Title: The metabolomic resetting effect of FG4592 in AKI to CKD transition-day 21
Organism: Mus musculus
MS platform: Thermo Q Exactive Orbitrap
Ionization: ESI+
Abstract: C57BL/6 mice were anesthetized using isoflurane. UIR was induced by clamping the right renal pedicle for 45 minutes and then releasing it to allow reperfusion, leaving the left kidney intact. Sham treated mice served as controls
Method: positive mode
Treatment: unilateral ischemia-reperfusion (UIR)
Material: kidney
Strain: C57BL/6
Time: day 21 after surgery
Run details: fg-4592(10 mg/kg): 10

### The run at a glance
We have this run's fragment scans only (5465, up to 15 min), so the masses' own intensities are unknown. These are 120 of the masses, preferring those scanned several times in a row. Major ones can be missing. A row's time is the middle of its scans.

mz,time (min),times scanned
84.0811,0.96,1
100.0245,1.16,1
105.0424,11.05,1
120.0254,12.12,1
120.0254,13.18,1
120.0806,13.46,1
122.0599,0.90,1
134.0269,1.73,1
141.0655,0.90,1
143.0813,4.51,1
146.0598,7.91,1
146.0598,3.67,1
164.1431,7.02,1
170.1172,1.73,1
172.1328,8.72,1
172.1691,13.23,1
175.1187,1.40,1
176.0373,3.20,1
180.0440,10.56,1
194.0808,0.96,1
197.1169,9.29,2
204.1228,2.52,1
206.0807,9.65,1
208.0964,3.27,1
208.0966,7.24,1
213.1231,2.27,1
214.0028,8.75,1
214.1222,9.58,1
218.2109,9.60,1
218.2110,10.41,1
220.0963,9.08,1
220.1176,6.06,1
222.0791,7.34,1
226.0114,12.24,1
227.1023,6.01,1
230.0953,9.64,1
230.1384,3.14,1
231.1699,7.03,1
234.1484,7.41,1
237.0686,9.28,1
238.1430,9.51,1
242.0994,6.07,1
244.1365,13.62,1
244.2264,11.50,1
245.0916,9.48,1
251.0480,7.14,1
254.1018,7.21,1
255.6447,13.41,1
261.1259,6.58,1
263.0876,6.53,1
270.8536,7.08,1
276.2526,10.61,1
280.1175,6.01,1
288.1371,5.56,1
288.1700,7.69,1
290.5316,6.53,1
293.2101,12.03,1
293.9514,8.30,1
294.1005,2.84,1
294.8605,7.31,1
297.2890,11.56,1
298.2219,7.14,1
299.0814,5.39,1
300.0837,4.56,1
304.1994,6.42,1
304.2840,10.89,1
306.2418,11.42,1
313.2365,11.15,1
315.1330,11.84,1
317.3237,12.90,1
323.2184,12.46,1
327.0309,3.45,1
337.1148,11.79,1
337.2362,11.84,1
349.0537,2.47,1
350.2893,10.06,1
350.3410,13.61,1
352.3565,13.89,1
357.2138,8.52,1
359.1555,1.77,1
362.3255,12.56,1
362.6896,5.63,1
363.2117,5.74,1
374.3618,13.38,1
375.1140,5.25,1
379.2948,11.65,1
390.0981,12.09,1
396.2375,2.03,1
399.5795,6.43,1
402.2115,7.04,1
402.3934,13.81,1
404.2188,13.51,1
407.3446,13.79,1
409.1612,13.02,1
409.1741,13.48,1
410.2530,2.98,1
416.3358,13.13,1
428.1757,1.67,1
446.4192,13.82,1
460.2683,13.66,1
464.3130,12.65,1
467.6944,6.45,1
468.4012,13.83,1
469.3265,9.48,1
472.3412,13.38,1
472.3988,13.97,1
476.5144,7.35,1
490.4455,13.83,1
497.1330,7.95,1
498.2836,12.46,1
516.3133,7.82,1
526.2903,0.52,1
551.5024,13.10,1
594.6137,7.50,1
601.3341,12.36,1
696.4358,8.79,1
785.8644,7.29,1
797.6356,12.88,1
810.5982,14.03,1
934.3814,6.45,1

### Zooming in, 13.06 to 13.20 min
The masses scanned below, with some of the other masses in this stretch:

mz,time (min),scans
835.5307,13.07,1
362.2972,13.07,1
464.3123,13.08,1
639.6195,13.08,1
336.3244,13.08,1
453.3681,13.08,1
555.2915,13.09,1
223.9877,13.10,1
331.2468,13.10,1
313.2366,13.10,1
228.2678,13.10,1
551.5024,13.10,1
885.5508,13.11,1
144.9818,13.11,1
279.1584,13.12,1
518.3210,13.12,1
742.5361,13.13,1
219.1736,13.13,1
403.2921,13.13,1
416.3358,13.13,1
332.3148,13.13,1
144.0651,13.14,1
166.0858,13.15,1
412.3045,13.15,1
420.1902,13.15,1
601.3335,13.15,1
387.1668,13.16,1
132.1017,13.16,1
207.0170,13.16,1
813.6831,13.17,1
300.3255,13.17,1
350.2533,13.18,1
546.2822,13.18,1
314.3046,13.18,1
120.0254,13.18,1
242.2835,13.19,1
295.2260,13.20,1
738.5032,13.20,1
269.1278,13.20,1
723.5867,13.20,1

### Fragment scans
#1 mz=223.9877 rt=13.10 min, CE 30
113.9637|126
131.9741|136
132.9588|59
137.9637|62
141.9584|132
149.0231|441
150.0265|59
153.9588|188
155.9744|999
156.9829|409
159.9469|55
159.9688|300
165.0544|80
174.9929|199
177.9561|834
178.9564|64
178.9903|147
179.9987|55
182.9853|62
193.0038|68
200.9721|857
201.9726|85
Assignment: Reads as inorganic or metal-containing ion.

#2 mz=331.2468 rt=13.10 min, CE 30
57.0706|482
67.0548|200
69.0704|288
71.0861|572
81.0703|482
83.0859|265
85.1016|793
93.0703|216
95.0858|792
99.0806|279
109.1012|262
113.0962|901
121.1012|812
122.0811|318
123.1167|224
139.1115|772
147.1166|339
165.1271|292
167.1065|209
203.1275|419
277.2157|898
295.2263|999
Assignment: Ion C18H35O5+, likely [M+H]+ of C18H34O5; structure open.
Peak assignments:
  295.2263 C18H31O3+ (2 H2O lost)
  277.2157 C18H29O2+ (3 H2O lost)
  203.1275 C10H19O4+
  167.1065 C10H15O2+
  165.1271 C11H17O+
  147.1166 C11H15+
  139.1115 C9H15O+
  123.1167 C9H15+
  121.1012 C9H13+
  113.0962 C7H13O+
  109.1012 C8H13+
  99.0806 C6H11O+
  95.0858 C7H11+
  93.0703 C7H9+
  85.1016 C6H13+
  83.0859 C6H11+
  81.0703 C6H9+
  71.0861 C5H11+
  69.0704 C5H9+
  67.0548 C5H7+
  57.0706 C4H9+

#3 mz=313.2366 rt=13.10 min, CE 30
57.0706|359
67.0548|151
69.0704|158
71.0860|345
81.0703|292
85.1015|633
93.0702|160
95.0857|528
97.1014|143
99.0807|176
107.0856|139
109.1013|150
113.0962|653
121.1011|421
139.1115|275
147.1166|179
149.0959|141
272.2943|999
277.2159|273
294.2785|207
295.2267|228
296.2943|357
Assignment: Appears at about the same time as scan 2, and the two masses fit one molecule, C18H34O5, as [M+H]+ there and [M+H-H2O]+ here. So this ion is probably C18H33O4+.
Peak assignments:
  295.2267 C18H31O3+ (H2O lost)
  277.2159 C18H29O2+ (2 H2O lost)
  149.0959 C10H13O+
  147.1166 C11H15+
  139.1115 C9H15O+
  121.1011 C9H13+
  113.0962 C7H13O+
  109.1013 C8H13+
  107.0856 C8H11+
  99.0807 C6H11O+
  97.1014 C7H13+
  95.0857 C7H11+
  93.0702 C7H9+
  85.1015 C6H13+
  81.0703 C6H9+
  71.0860 C5H11+
  69.0704 C5H9+
  67.0548 C5H7+
  57.0706 C4H9+

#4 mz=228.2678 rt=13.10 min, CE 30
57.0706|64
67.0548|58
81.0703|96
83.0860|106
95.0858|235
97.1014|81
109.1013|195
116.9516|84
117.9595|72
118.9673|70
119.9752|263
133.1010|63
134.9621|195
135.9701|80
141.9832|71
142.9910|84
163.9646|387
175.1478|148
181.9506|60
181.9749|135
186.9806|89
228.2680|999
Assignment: Best ion formula, uncertain: C15H34N+. This spectrum alone may not be enough to confirm it. The spectrum may be mixed.

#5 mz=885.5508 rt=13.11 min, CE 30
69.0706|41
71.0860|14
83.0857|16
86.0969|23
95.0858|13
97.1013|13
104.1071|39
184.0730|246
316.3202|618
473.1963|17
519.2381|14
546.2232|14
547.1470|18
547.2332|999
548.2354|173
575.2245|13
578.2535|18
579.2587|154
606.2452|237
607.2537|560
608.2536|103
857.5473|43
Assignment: Tentatively Pheophytin-b, C=Cc1c(C)c2cc3nc(c4c5[nH]c(cc6nc(cc1[nH]2)C(C=O)=C6CC)c(C)c5C(=O)C4C(=O)OC)C(CCC(=O)OCC=C(C)CCCC(C)CCCC(C)CCCC(C)C)C3C or a related isomer (C55H72N4O6, [M+H]+). Likely class: Tetrapyrroles and derivatives.
Peak assignments:
  607.2537 C35H35N4O6+
  547.2332 C33H31N4O4+
  69.0706 C5H9+

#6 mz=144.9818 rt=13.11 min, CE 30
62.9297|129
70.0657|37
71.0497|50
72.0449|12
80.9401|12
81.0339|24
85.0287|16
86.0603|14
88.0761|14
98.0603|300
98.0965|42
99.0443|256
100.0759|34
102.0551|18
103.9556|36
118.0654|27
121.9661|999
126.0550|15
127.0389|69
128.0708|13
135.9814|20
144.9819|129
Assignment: No confident match or formula.

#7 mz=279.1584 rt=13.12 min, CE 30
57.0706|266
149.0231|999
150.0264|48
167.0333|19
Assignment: Tentatively Dibutyl phthalate, CCCCOC(=O)c1ccccc1C(=O)OCCCC or a related isomer (C16H22O4, [M+H]+). Likely class: Benzene and substituted derivatives.
Peak assignments:
  149.0231 C8H5O3+
  57.0706 C4H9+

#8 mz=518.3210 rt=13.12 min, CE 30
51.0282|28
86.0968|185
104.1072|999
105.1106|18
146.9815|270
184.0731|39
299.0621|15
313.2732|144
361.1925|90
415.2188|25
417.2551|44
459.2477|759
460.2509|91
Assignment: Lipid LPC 16:0 (C24H50NO7P, [M+Na]+), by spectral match.
Peak assignments:
  459.2477 C21H41NaO7P+ (C3H9N lost)
  313.2732 C19H37O3+
  146.9815 C2H5NaO4P+
  104.1072 C5H14NO+
  86.0968 C5H12N+

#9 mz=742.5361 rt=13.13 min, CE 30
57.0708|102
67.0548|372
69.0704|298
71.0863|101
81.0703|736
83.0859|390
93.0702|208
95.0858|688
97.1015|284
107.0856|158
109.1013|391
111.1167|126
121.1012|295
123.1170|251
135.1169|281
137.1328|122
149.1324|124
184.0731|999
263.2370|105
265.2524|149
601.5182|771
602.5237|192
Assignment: Ion formula C41H77NO8P+; adduct and structure open. Likely class: Glycerophospholipids.
Peak assignments:
  601.5182 C39H69O4+
  265.2524 C18H33O+
  263.2370 C18H31O+
  184.0731 C5H15NO4P+
  149.1324 C11H17+
  137.1328 C10H17+
  135.1169 C10H15+
  123.1170 C9H15+
  121.1012 C9H13+
  111.1167 C8H15+
  109.1013 C8H13+
  107.0856 C8H11+
  97.1015 C7H13+
  95.0858 C7H11+
  93.0702 C7H9+
  83.0859 C6H11+
  81.0703 C6H9+
  71.0863 C5H11+
  69.0704 C5H9+
  67.0548 C5H7+
  57.0708 C4H9+

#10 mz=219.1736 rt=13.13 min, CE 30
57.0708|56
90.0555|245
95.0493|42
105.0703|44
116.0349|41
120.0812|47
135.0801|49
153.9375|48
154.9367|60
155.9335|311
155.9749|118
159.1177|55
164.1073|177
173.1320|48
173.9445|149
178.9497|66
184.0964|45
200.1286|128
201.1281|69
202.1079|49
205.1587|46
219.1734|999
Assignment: Precursor loses C2H6O to 173.1320. Low-mass fragments fit 105.0703 C8H9+, 95.0493 C6H7O+.

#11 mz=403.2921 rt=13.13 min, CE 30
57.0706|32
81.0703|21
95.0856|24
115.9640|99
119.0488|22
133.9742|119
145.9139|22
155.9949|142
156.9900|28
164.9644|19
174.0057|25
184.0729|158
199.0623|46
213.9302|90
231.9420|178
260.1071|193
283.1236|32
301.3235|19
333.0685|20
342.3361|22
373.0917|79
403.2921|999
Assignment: Low-mass fragments fit 95.0856 C7H11+, 81.0703 C6H9+.

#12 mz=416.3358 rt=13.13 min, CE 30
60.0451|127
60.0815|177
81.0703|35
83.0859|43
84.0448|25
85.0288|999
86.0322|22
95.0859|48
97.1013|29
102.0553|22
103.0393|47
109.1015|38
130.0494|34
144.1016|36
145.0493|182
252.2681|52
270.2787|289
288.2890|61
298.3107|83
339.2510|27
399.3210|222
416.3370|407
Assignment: Fragments are those of a acylcarnitine. Mass fits CAR 16:0;O, C23H45NO5, as [M+H]+.
Peak assignments:
  416.3370 precursor
  298.3107 C19H40NO+
  288.2890 C17H38NO2+
  270.2787 C17H36NO+
  252.2681 C17H34N+
  145.0493 C6H9O4+
  103.0393 C4H7O3+
  95.0859 C7H11+
  85.0288 C4H5O2+
  83.0859 C6H11+
  60.0815 C3H10N+
  60.0451 C2H6NO+

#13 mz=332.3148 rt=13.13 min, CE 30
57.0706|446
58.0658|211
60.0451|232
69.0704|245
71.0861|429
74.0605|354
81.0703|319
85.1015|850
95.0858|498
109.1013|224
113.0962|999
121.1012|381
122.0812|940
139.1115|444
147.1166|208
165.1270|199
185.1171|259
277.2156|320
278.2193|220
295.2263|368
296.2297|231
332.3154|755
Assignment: Best ion formula, uncertain: C19H42NO3+. A better scan would help confirm this.
Possible structures for C19H42NO3 [M]+ (probability):
  0.10 CCCCCCCCCCCCCCC[N+](O)(CCO)CCO (in silico)
  0.90 something else
Peak assignments:
  332.3154 precursor
  165.1270 C11H17O+
  147.1166 C11H15+
  139.1115 C9H15O+
  122.0812 C4H12NO3+
  121.1012 C9H13+
  113.0962 C7H13O+
  109.1013 C8H13+
  95.0858 C7H11+
  85.1015 C6H13+
  81.0703 C6H9+
  74.0605 C3H8NO+
  71.0861 C5H11+
  69.0704 C5H9+
  60.0451 C2H6NO+
  58.0658 C3H8N+
  57.0706 C4H9+

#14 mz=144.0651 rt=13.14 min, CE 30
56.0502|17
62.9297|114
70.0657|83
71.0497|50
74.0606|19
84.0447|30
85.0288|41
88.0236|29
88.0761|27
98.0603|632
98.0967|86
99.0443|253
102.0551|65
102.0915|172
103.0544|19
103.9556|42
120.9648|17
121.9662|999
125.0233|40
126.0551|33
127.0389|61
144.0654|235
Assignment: Ion formula C6H10NO3+; adduct and structure open. The spectrum may be mixed.

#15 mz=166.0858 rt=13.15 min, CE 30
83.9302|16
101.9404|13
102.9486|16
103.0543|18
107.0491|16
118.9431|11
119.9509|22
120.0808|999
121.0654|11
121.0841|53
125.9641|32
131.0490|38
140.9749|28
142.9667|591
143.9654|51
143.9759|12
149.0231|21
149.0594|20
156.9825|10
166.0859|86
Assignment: Likely Phenylalanine, NC(Cc1ccccc1)C(=O)O (C9H11NO2, [M+H]+). A better scan would help confirm this.
Possible structures for C9H11NO2 [M+H]+ (probability):
  0.76 Phenylalanine, NC(Cc1ccccc1)C(=O)O
  0.24 something else
Peak assignments:
  166.0859 precursor
  120.0808 C8H10N+ phenylalanine immonium

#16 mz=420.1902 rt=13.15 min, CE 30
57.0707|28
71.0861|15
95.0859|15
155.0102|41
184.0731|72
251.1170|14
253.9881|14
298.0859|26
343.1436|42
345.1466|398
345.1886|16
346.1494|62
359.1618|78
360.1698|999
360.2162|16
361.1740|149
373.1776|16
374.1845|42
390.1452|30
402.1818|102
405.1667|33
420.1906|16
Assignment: Ion C24H26N3O4+, likely [M+H]+ of C24H25N3O4; structure open. A better scan would help confirm this.
Peak assignments:
  420.1906 precursor
  402.1818 C24H24N3O3+ (H2O lost)
  360.1698 C22H22N3O2+ (C2H4O2 lost)
  345.1466 C21H19N3O2+•
  343.1436 C22H19N2O2+ (C2H7NO2 lost)

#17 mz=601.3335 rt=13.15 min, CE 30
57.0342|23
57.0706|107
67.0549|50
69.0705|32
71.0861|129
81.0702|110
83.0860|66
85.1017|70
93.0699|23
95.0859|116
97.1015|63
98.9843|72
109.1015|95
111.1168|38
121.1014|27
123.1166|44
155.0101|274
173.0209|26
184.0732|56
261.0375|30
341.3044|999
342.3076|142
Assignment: Tentatively the lipid LPI 18:0 (C27H53O12P, [M+H]+).
Peak assignments:
  341.3044 C21H41O3+
  155.0101 C3H8O5P+
  123.1166 C9H15+
  109.1015 C8H13+
  98.9843 H4O4P+
  97.1015 C7H13+
  95.0859 C7H11+
  85.1017 C6H13+
  83.0860 C6H11+
  81.0702 C6H9+
  71.0861 C5H11+
  67.0549 C5H7+
  57.0706 C4H9+

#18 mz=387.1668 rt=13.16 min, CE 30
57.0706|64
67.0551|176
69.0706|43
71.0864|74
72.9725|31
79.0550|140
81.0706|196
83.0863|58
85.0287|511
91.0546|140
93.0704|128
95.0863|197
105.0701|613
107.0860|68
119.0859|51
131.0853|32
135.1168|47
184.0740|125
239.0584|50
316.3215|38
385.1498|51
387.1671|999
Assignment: Low-mass fragments fit 135.1168 C10H15+, 131.0853 C10H11+, 119.0859 C9H11+, 107.0860 C8H11+, 105.0701 C8H9+, 93.0704 C7H9+, 91.0546 C7H7+, 85.0287 C4H5O2+. Tentative formulas, best first: C18H28ClN2O5+, score 0.17; C17H28N2O6P+, score 0.16.

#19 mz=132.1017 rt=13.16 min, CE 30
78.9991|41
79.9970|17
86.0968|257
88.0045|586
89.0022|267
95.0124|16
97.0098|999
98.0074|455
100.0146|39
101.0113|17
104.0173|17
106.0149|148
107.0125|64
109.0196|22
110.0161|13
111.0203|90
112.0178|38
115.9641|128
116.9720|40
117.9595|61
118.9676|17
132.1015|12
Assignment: Ion formula C6H14NO2+; adduct and structure open. Much of the strong signal is not assigned to this ion. The spectrum may be mixed.

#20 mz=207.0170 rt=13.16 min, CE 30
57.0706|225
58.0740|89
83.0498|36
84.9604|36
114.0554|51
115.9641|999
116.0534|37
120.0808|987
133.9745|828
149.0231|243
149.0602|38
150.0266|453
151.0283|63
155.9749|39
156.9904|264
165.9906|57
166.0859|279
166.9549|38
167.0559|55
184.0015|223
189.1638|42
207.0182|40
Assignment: Low-mass fragments fit 114.0554 C5H8NO2+.

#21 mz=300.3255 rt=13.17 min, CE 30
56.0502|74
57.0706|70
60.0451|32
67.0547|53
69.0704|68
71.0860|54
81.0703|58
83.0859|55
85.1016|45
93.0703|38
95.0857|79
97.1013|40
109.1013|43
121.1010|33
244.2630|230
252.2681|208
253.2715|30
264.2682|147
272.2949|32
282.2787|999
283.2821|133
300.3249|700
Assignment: Best ion formula, uncertain: C19H42NO+. This spectrum alone may not be enough to confirm it. Much of the strong signal is not assigned to this ion. The spectrum may be mixed.

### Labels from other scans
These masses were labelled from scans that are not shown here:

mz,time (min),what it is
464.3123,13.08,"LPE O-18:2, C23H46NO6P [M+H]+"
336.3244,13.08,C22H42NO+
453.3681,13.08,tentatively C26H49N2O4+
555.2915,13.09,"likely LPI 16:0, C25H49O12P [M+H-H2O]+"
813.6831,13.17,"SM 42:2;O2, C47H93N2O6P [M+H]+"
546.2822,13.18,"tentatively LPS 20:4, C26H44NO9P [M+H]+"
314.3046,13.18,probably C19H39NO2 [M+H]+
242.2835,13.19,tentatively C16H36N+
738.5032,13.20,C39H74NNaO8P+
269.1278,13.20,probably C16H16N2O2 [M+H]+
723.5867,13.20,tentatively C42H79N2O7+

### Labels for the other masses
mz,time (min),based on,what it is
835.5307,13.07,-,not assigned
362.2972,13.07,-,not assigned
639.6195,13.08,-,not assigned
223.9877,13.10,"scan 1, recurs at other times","probably an inorganic or metal-containing ion (perhaps background, or a peak's tail)"
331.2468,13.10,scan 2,probably C18H34O5 [M+H]+
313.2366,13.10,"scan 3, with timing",probably [M+H-H2O]+ of the molecule that gives 331.2468 (C18H34O5)
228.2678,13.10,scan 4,tentatively C15H34N+ (the spectrum may be mixed)
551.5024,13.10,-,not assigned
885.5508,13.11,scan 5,"tentatively Pheophytin-b or an isomer, C55H72N4O6 [M+H]+"
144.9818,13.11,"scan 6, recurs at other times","not assigned (perhaps background, or a peak's tail)"
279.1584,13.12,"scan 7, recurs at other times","tentatively Dibutyl phthalate or an isomer, C16H22O4 [M+H]+, usually a lab contaminant (perhaps background, or a peak's tail)"
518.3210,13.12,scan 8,"putatively LPC 16:0, C24H50NO7P [M+Na]+"
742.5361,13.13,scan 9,C41H77NO8P+
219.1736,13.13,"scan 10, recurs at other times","not assigned (perhaps background, or a peak's tail)"
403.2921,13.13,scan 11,not assigned
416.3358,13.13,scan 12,"CAR 16:0;O, C23H45NO5 [M+H]+"
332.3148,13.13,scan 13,tentatively C19H42NO3+
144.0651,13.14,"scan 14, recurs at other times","probably C6H10NO3+ (the spectrum may be mixed) (perhaps background, or a peak's tail)"
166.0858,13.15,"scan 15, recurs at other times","likely Phenylalanine, C9H11NO2 [M+H]+ (perhaps background, or a peak's tail)"
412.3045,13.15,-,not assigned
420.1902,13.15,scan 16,probably C24H25N3O4 [M+H]+
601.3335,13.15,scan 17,"tentatively LPI 18:0, C27H53O12P [M+H]+"
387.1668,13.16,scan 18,not assigned
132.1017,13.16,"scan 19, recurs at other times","probably C6H14NO2+ (the spectrum may be mixed) (perhaps background, or a peak's tail)"
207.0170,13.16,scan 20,not assigned
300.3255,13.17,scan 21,tentatively C19H42NO+ (the spectrum may be mixed)
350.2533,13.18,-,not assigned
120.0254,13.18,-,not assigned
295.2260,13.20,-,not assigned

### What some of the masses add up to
- At 13.10 min, 2 masses probably come from one molecule, C18H34O5: 331.2468 [M+H]+ and 313.2366 [M+H-H2O]+.